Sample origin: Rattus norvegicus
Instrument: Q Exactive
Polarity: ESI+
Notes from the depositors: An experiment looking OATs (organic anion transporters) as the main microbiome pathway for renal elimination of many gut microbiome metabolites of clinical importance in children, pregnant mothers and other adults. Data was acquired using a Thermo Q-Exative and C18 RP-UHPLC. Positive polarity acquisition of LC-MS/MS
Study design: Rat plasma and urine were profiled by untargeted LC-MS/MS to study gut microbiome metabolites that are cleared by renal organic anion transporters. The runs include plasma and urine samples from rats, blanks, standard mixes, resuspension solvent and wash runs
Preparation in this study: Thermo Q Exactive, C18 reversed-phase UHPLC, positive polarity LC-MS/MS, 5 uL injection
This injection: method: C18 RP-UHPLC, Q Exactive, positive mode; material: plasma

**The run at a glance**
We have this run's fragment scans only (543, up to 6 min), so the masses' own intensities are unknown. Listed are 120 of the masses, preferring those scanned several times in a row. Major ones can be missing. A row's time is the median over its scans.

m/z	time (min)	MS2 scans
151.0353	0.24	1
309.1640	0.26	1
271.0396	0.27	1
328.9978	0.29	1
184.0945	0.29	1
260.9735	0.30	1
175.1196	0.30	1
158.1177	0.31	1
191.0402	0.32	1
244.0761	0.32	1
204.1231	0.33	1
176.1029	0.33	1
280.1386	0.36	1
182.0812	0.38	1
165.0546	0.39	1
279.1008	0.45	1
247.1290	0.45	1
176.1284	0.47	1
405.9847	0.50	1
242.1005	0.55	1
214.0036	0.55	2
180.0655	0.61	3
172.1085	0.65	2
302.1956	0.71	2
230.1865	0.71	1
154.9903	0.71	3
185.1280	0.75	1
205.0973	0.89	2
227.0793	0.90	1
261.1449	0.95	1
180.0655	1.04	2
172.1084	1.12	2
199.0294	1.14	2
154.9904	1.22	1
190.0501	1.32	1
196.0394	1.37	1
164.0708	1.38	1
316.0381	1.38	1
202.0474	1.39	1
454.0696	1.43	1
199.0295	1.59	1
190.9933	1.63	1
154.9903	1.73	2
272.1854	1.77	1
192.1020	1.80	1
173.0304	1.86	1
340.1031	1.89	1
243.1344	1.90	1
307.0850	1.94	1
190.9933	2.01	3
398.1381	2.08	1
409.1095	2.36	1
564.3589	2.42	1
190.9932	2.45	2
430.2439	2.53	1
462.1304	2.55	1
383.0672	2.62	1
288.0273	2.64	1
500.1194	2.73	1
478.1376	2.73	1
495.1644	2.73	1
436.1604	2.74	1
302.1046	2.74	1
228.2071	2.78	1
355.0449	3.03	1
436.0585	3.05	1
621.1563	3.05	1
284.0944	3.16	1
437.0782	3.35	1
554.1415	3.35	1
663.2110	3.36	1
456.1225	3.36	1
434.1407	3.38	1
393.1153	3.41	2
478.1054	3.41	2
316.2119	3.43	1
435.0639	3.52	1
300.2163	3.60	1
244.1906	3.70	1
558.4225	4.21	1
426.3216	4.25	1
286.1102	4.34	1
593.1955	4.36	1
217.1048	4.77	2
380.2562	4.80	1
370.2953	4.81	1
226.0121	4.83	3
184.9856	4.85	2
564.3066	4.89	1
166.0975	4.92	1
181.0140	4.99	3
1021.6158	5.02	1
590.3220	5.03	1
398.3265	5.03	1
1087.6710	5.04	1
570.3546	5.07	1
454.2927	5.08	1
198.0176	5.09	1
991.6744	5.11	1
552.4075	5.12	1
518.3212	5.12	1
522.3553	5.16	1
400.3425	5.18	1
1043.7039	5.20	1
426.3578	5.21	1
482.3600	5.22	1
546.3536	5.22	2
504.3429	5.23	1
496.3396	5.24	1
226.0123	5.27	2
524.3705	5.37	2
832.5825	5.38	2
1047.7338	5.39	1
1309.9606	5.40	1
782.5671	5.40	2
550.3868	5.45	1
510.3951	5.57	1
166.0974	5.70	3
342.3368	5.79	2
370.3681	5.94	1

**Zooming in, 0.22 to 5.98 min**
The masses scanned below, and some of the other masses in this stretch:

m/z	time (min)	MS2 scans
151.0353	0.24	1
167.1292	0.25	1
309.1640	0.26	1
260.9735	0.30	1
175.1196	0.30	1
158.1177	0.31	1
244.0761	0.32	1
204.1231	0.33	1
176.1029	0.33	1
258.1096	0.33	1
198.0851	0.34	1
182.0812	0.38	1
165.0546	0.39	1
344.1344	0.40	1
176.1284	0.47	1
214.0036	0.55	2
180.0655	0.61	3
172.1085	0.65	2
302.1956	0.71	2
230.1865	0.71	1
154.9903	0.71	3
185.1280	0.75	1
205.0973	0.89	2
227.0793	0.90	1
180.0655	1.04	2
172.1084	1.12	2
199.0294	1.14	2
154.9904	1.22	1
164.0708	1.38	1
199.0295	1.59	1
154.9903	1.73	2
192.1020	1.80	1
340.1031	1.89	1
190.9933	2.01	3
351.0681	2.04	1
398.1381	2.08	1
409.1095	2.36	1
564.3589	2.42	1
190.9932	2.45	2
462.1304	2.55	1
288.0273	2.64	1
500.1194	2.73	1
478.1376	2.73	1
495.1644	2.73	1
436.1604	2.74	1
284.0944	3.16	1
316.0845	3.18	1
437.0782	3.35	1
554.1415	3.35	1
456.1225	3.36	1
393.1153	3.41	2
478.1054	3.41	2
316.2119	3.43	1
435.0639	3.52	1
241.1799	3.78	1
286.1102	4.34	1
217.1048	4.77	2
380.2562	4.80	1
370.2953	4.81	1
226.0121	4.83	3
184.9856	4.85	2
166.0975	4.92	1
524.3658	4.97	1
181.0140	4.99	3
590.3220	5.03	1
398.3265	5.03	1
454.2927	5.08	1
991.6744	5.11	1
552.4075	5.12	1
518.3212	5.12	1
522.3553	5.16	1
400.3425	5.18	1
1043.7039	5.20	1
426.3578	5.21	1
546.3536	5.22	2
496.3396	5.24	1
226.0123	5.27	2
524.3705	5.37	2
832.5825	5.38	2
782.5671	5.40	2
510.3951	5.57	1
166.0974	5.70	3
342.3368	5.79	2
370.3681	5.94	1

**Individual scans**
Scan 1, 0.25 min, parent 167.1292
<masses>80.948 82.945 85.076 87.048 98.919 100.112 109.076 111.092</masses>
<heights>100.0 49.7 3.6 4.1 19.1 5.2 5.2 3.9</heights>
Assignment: Ion formula C8H15N4+; adduct and structure open. A better scan would help confirm this. Much of the strong signal is not assigned to this ion.

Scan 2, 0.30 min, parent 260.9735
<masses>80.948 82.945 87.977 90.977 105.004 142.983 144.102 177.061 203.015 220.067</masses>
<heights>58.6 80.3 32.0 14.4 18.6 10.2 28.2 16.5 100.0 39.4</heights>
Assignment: No annotation.

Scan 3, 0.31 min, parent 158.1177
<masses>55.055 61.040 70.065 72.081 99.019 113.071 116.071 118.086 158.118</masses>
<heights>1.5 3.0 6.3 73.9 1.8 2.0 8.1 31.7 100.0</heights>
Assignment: Best ion formula, uncertain: C8H16NO2+.
Annotated peaks: 158.118: C8H16NO2+ (precursor); 118.086: C5H12NO2+ (C3H4 lost); 116.071: C5H10NO2+ (C3H6 lost); 72.081: C4H10N+ (C4H6O2 lost); 70.065: C4H8N+ (C4H8O2 lost)

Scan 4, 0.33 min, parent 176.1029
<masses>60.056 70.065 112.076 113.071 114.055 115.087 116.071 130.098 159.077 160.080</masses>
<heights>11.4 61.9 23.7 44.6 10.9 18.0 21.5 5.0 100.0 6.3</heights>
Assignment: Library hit: Citrulline; C6H13N3O3; [M+H]+; NC(=O)NCCCC(N)C(=O)O. Belongs to Organic acids and derivatives / Carboxylic acids and derivatives.
Annotated peaks: 159.077: C6H11N2O3+ (NH3 lost); 130.098: C5H12N3O+ (CH2O2 lost); 116.071: C5H10NO2+ (*CCCC(N)C(=O)O); 115.087: C5H11N2O+ (CH3NO2 lost); 114.055: C5H8NO2+ (CH6N2O lost); 113.071: C5H9N2O+ (CH5NO2 lost); 70.065: C4H8N+

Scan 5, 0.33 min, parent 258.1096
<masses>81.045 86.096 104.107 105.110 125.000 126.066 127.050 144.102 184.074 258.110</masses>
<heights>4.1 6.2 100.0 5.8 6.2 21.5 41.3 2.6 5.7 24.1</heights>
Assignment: Ion formula C8H21NO6P+; adduct and structure open. Likely class: Glycerophospholipids.
Annotated peaks: 258.110: C8H21NO6P+ (precursor); 184.074: C5H15NO4P+ (C3H6O2 lost); 125.000: C2H6O4P+; 104.107: C5H14NO+; 86.096: C5H12N+

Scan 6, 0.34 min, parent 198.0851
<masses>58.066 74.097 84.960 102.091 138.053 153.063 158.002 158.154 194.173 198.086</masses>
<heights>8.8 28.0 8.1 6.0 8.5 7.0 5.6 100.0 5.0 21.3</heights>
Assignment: Comes out with scan 4, and together they fit one molecule, C6H13N3O3, as [M+H]+ there and [M+Na]+ here. The ion is then C6H13N3NaO3+.

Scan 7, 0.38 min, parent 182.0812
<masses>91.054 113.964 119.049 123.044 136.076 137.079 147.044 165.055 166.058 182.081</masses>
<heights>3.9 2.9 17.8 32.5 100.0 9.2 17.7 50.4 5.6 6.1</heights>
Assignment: [M+H]+, C9H11NO3, NC(Cc1ccc(O)cc1)C(=O)O, Tyrosine [level 2] Stereochemistry is not determined. Class: Organic acids and derivatives / Carboxylic acids and derivatives.
Annotated peaks: 182.081: C9H12NO3+ (precursor); 165.055: C9H9O3+ (NH3 lost); 147.044: C9H7O2+ (H2O + NH3 lost); 136.076: C8H10NO+ (CH2O2 lost); 123.044: C7H7O2+ (C2H5NO lost); 119.049: C8H7O+ (CH5NO2 lost); 91.054: C7H7+ (C2H5NO3 lost)

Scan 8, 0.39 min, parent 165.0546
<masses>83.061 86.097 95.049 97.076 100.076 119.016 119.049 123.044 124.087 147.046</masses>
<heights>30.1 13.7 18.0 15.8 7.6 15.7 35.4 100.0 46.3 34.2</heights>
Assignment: Appears at about the same time as scan 7, and the two masses fit one molecule, C9H11NO3, as [M+H]+ there and [M+H-NH3]+ here. Without that clue: Losses from the precursor: C2H2O to 123.044, CH2O2 to 119.049. By mass alone: 123.044 C7H7O2+, 100.076 C5H10NO+, 95.049 C6H7O+, 86.097 C5H12N+, 83.061 C4H7N2+.

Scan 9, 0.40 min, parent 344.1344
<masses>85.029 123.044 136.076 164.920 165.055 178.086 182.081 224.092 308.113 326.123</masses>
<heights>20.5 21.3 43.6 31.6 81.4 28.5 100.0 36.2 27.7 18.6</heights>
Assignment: Ion formula C15H22NO8+; adduct and structure open. Likely class: Carboxylic acids and derivatives.
Annotated peaks: 326.123: C15H20NO7+ (H2O lost); 308.113: C15H18NO6+ (2 H2O lost); 224.092: C11H14NO4+; 182.081: C9H12NO3+; 178.086: C10H12NO2+; 165.055: C9H9O3+; 136.076: C8H10NO+; 123.044: C7H7O2+; 85.029: C4H5O2+

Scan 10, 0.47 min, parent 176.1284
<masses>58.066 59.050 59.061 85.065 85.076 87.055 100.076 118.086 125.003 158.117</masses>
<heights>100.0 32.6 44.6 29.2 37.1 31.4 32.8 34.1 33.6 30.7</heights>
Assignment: Ion formula C8H18NO3+; adduct and structure open.
Annotated peaks: 158.117: C8H16NO2+ (H2O lost); 118.086: C5H12NO2+ (C3H6O lost); 100.076: C5H10NO+ (C3H8O2 lost); 85.065: C5H9O+ (C3H9NO2 lost); 59.050: C3H7O+; 58.066: C3H8N+

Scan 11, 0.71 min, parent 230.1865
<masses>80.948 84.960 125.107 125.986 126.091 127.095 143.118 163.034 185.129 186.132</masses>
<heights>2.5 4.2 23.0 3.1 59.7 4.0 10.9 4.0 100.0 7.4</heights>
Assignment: Ion formula C11H24N3O2+; adduct and structure open. Likely class: Carboxylic acids and derivatives.
Annotated peaks: 185.129: C9H17N2O2+ (C2H7N lost); 143.118: C7H15N2O+ (C4H9NO lost); 126.091: C7H12NO+; 125.107: C7H13N2+

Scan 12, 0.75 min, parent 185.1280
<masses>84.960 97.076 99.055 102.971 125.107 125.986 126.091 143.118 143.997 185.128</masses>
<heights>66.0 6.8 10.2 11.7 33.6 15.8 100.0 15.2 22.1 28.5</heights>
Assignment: Ion C9H17N2O2+, likely [M+H]+ of C9H16N2O2; structure open.
Annotated peaks: 185.128: C9H17N2O2+ (precursor); 143.118: C7H15N2O+ (C2H2O lost); 126.091: C7H12NO+ (C2H5NO lost); 125.107: C7H13N2+ (C2H4O2 lost); 99.055: C4H7N2O+ (C5H10O lost); 97.076: C5H9N2+ (C4H8O2 lost)
Chance of each structure for C9H16N2O2 [M+H]+: N-[3-(2-oxopyrrolidin-1-yl)propyl]acetamide, CC(=O)NCCCN1CCCC1=O, p=30%; not listed, p=70%

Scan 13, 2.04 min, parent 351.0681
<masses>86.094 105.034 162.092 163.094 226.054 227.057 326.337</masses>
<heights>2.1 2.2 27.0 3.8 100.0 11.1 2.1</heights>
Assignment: Ion C12H19N2O6S2+, likely [M+H]+ of C12H18N2O6S2; structure open. Likely class: Benzene and substituted derivatives.
Annotated peaks: 226.054: C10H12NO3S+; 162.092: C10H12NO+
Chance of each structure for C12H18N2O6S2 [M+H]+: CCCNS(=O)(=O)c1ccc(C(=O)NCCS(=O)(=O)O)cc1 (in silico), p=19%; not listed, p=81%

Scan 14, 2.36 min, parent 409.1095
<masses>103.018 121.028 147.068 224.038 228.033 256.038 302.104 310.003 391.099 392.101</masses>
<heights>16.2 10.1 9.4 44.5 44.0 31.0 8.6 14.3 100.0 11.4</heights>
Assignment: Ion C15H25N2O7S2+, likely [M+H]+ of C15H24N2O7S2; structure open. Likely class: Benzene and substituted derivatives.
Annotated peaks: 391.099: C15H23N2O6S2+ (H2O lost); 228.033: C9H10NO4S+; 224.038: C10H10NO3S+; 121.028: C7H5O2+

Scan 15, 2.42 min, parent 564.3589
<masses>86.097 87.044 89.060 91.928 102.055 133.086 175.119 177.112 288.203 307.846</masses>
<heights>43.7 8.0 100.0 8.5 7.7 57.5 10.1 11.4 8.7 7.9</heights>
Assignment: Ion formula C24H54NO13+; adduct and structure open. Likely class: Organooxygen compounds.
Annotated peaks: 177.112: C8H17O4+; 133.086: C6H13O3+; 89.060: C4H9O2+; 87.044: C4H7O2+

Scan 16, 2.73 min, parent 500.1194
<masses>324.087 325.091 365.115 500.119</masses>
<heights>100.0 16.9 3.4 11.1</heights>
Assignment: Ion C19H27NNaO11S+, likely [M+Na]+ of C19H27NO11S; structure open. Likely class: Organooxygen compounds. This ion alone may not settle the call.
Annotated peaks: 500.119: C19H27NNaO11S+ (precursor); 324.087: C13H19NNaO5S+

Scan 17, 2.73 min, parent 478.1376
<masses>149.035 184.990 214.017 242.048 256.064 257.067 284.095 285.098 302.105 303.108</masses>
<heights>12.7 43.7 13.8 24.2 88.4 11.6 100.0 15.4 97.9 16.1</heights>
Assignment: Appears at about the same time as scan 16, and the two masses fit one molecule, C19H27NO11S, as [M+Na]+ there and [M+H]+ here. So this ion is probably C19H28NO11S+.
Annotated peaks: 302.105: C13H20NO5S+; 284.095: C13H18NO4S+; 256.064: C11H14NO4S+; 242.048: C10H12NO4S+; 214.017: C8H8NO4S+; 184.990: C7H5O4S+
Chance of each structure for C19H27NO11S [M+H]+: CCCN(CCCOC1OC(C(=O)O)C(O)C(O)C1O)S(=O)(=O)c1ccc(C(=O)O)cc1 (in silico), p=20%; CCCN(CCCO)S(=O)(=O)c1ccc(C(=O)OC2OC(C(=O)O)C(O)C(O)C2O)cc1 (in silico), p=3%; not listed, p=77%

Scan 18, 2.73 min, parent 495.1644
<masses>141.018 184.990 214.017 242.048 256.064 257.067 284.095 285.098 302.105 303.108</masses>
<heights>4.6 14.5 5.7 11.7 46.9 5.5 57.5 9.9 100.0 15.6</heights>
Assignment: Appears at about the same time as scan 16, and the two masses fit one molecule, C19H27NO11S, as [M+Na]+ there and [M+NH4]+ here. That would make the ion C19H31N2O11S+.
Annotated peaks: 302.105: C13H20NO5S+; 284.095: C13H18NO4S+; 256.064: C11H14NO4S+; 242.048: C10H12NO4S+; 214.017: C8H8NO4S+; 184.990: C7H5O4S+; 141.018: C6H5O4+
Chance of each structure for C19H27NO11S [M+NH4]+: CCCN(CCCOC1OC(C(=O)O)C(O)C(O)C1O)S(=O)(=O)c1ccc(C(=O)O)cc1 (in silico), p=18%; not listed, p=82%

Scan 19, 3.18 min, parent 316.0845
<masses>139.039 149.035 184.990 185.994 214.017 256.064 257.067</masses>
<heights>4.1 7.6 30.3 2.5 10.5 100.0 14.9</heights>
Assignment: Ion C13H18NO6S+, likely [M+H]+ of C13H17NO6S; structure open.
Annotated peaks: 256.064: C11H14NO4S+ (C2H4O2 lost); 214.017: C8H8NO4S+; 184.990: C7H5O4S+; 139.039: C7H7O3+
Chance of each structure for C13H17NO6S [M+H]+: 4-[(2-methoxy-2-oxoethyl)-propylsulfamoyl]benzoic acid, CCCN(CC(=O)OC)S(=O)(=O)c1ccc(C(=O)O)cc1, p=17%; 4-[2-carboxyethyl(propyl)sulfamoyl]benzoic acid, CCCN(CCC(=O)O)S(=O)(=O)c1ccc(C(=O)O)cc1, p=12%; not listed, p=71%

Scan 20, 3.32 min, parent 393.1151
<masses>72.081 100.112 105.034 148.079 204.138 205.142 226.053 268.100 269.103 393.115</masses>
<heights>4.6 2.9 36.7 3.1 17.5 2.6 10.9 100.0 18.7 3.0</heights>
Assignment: Ion C15H25N2O6S2+, likely [M+H]+ of C15H24N2O6S2; structure open. Likely class: Benzene and substituted derivatives.
Annotated peaks: 393.115: C15H25N2O6S2+ (precursor); 268.100: C13H18NO3S+; 226.053: C10H12NO3S+; 204.138: C13H18NO+; 105.034: C7H5O+; 72.081: C4H10N+
Chance of each structure for C15H24N2O6S2 [M+H]+: CCCN(CCC)S(=O)(=O)c1ccc(C(=O)NCCS(=O)(=O)O)cc1 (in silico), p=23%; not listed, p=77%

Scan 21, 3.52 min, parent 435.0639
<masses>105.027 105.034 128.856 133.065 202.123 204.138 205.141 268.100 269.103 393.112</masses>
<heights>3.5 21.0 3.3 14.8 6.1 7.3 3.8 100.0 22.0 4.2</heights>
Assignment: Candidate ion formulas, none certain: C14H19N4O8S2+, score 0.56. The first would be C14H18N4O8S2 as [M+H]+. If C14H19N4O8S2+: fragment formulas: 268.100 C13H18NO3S+, 204.138 C13H18NO+, 202.123 C13H16NO+, 133.065 C9H9O+, 105.034 C7H5O+.

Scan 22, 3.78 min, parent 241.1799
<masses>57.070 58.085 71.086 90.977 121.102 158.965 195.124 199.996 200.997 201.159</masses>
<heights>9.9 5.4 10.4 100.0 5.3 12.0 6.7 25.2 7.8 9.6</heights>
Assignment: By mass alone: 121.102 C9H13+, 71.086 C5H11+, 57.070 C4H9+.

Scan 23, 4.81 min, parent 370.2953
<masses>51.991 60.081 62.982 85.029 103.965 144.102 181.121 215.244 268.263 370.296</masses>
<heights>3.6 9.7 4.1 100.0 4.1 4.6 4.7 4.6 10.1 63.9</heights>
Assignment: Ion C21H40NO4+, likely [M]+ of C21H40NO4; structure open. Likely class: Fatty Acyls.
Annotated peaks: 370.296: C21H40NO4+ (precursor); 268.263: C17H34NO+; 144.102: C7H14NO2+; 85.029: C4H5O2+; 60.081: C3H10N+

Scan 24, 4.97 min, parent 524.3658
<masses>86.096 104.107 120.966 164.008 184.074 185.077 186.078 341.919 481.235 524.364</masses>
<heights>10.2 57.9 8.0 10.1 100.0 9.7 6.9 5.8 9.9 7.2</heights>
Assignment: By mass alone: 104.107 C5H14NO+, 86.096 C5H12N+.

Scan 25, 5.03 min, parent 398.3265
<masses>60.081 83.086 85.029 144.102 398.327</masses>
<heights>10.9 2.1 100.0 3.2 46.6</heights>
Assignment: Ion formula C23H44NO4+; adduct and structure open. Likely class: Fatty Acyls.
Annotated peaks: 398.327: C23H44NO4+ (precursor); 85.029: C4H5O2+; 60.081: C3H10N+

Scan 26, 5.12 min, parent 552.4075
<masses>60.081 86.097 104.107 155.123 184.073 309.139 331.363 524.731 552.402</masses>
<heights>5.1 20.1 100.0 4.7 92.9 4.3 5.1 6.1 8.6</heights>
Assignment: Candidate ion formulas, none certain: C32H58NO4S+, score 0.11. By mass alone: 104.107 C5H14NO+, 86.097 C5H12N+, 60.081 C3H10N+.

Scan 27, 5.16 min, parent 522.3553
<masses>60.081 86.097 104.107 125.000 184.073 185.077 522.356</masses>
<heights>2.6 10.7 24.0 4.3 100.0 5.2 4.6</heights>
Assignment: Level 3: LPC 18:1 | C26H52NO7P | [M+H]+. Double-bond position and branching are not determined.
Annotated peaks: 522.356: C26H53NO7P+ (precursor); 184.073: C5H15NO4P+; 125.000: C2H6O4P+; 104.107: C5H14NO+; 86.097: C5H12N+

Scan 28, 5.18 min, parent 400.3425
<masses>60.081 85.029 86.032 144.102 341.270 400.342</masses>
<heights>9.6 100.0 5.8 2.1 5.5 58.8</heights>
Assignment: Ion formula C23H46NO4+; adduct and structure open. Likely class: Fatty Acyls.
Annotated peaks: 400.342: C23H46NO4+ (precursor); 341.270: C20H37O4+ (C3H9N lost); 85.029: C4H5O2+; 60.081: C3H10N+

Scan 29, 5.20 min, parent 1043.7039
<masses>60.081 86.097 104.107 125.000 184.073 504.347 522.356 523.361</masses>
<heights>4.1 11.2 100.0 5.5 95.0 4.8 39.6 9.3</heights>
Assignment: Appears at about the same time as scan 27, and together they fit one molecule, C26H52NO7P, as [M+H]+ there and [2M+H]+ here. The ion is then C52H105N2O14P2+.
Annotated peaks: 184.073: C5H15NO4P+; 125.000: C2H6O4P+; 104.107: C5H14NO+; 86.097: C5H12N+; 60.081: C3H10N+

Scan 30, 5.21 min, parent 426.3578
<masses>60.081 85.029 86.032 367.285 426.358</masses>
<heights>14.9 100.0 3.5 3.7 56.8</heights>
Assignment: Ion formula C25H48NO4+; adduct and structure open. Likely class: Fatty Acyls.
Annotated peaks: 426.358: C25H48NO4+ (precursor); 85.029: C4H5O2+; 60.081: C3H10N+

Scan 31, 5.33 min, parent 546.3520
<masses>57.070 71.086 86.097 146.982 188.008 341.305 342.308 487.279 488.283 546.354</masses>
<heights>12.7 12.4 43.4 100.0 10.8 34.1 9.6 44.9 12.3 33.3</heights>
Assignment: Ion formula C26H54NNaO7P+; adduct and structure open. Likely class: Glycerophospholipids.
Annotated peaks: 546.354: C26H54NNaO7P+ (precursor); 487.279: C23H45NaO7P+ (C3H9N lost); 341.305: C21H41O3+; 188.008: C4H8NNaO4P+; 146.982: C2H5NaO4P+; 86.097: C5H12N+; 71.086: C5H11+; 57.070: C4H9+

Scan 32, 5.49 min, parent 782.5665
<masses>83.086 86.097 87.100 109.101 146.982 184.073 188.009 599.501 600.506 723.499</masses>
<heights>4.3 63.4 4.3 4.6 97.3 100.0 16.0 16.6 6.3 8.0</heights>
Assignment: Ion formula C42H82NNaO8P+; adduct and structure open. Likely class: Glycerophospholipids.
Annotated peaks: 188.009: C4H8NNaO4P+; 146.982: C2H5NaO4P+; 109.101: C8H13+; 86.097: C5H12N+; 83.086: C6H11+

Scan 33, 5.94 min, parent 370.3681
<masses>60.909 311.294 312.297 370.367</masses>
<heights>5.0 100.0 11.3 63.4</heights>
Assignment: Ion formula C23H48NO2+; adduct and structure open.
Annotated peaks: 370.367: C23H48NO2+ (precursor); 311.294: C20H39O2+ (C3H9N lost)

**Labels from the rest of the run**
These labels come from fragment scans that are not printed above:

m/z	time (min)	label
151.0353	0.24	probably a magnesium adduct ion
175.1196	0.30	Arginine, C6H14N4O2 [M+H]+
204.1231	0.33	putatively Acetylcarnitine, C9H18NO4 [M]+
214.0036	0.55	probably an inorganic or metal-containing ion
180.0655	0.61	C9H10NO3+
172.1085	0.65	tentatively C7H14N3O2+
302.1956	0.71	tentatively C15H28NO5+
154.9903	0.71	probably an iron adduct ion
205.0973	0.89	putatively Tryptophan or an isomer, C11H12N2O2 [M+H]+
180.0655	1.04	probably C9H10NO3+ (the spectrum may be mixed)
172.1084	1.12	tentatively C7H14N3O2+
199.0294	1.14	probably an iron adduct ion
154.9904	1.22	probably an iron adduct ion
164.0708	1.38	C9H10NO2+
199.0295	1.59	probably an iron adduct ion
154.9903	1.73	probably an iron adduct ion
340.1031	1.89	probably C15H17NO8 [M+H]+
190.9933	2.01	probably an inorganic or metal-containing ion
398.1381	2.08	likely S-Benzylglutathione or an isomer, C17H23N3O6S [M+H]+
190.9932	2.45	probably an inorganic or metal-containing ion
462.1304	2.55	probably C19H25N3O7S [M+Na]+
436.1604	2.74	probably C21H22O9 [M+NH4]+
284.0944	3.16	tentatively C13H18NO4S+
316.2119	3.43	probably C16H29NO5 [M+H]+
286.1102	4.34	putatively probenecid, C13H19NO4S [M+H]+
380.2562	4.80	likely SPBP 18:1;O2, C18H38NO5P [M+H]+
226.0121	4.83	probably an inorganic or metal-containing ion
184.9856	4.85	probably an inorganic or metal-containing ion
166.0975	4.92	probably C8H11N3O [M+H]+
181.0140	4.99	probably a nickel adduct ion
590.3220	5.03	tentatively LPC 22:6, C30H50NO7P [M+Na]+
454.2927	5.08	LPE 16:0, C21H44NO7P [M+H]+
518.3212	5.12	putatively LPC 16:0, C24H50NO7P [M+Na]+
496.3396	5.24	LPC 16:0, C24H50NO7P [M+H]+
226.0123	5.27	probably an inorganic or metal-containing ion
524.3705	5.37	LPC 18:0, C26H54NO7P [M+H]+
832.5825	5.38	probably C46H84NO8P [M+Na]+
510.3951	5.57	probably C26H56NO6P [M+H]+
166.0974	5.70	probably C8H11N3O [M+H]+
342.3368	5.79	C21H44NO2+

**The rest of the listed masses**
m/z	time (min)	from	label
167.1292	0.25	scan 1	probably C8H15N4+ (the spectrum may be mixed)
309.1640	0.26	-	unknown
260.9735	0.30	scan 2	unknown
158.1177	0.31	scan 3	tentatively C8H16NO2+
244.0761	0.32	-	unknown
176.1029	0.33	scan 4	putatively Citrulline, C6H13N3O3 [M+H]+
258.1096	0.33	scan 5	C8H21NO6P+
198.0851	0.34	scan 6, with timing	probably [M+Na]+ of the molecule that gives 176.1029 (putatively Citrulline)
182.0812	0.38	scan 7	putatively Tyrosine, C9H11NO3 [M+H]+
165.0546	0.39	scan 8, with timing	probably [M+H-NH3]+ of the molecule that gives 182.0812 (putatively Tyrosine)
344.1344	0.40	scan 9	C15H22NO8+
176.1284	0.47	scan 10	C8H18NO3+
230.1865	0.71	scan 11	C11H24N3O2+
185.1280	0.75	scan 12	probably C9H16N2O2 [M+H]+
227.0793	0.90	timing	probably [M+Na]+ of the molecule that gives 205.0973 (putatively Tryptophan or an isomer)
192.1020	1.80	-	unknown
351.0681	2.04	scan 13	probably C12H18N2O6S2 [M+H]+
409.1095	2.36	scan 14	probably C15H24N2O7S2 [M+H]+
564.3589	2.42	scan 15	C24H54NO13+
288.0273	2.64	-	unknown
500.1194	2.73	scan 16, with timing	probably [M+Na]+ of the molecule that gives 478.1376 (C19H27NO11S)
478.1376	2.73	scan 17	probably C19H27NO11S [M+H]+
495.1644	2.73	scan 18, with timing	probably [M+NH4]+ of the molecule that gives 478.1376 (C19H27NO11S)
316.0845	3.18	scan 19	probably C13H17NO6S [M+H]+
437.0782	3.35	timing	probably [M+2Na-H]+ of the molecule that gives 393.1153 (C15H24N2O6S2)
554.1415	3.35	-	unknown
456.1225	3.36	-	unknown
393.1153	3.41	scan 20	probably C15H24N2O6S2 [M+H]+
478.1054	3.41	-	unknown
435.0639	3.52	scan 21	unknown
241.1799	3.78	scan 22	unknown
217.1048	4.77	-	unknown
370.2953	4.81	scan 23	probably C21H40NO4 [M]+
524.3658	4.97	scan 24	unknown
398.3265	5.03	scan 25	C23H44NO4+
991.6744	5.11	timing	probably [2M+H]+ of the molecule that gives 518.3212 (putatively LPC 16:0)
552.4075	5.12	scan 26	unknown
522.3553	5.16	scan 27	LPC 18:1, C26H52NO7P [M+H]+
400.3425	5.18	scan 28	C23H46NO4+
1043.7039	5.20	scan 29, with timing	probably [2M+H]+ of the molecule that gives 522.3553 (LPC 18:1)
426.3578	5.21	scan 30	C25H48NO4+
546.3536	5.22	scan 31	C26H54NNaO7P+
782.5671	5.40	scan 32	C42H82NNaO8P+
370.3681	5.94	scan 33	C23H48NO2+

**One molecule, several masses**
- At 0.33 min, 2 masses probably come from one molecule, putatively Citrulline (C6H13N3O3): 176.1029 [M+H]+ and 198.0851 [M+Na]+.
- At 0.38 min, 2 masses probably come from one molecule, putatively Tyrosine (C9H11NO3): 182.0812 [M+H]+ and 165.0546 [M+H-NH3]+.
- At 0.89 min, 2 masses probably come from one molecule, putatively Tryptophan or an isomer (C11H12N2O2): 205.0973 [M+H]+ and 227.0793 [M+Na]+.
- At 2.73 min, 3 masses probably come from one molecule, C19H27NO11S: 478.1376 [M+H]+, 500.1194 [M+Na]+ and 495.1644 [M+NH4]+.
- At 3.41 min, 2 masses probably come from one molecule, C15H24N2O6S2: 393.1153 [M+H]+ and 437.0782 [M+2Na-H]+.
- At 5.12 min, 2 masses probably come from one molecule, putatively LPC 16:0 (C24H50NO7P): 518.3212 [M+Na]+ and 991.6744 [2M+H]+.
- At 5.16 min, 2 masses probably come from one molecule, LPC 18:1 (C26H52NO7P): 522.3553 [M+H]+ and 1043.7039 [2M+H]+.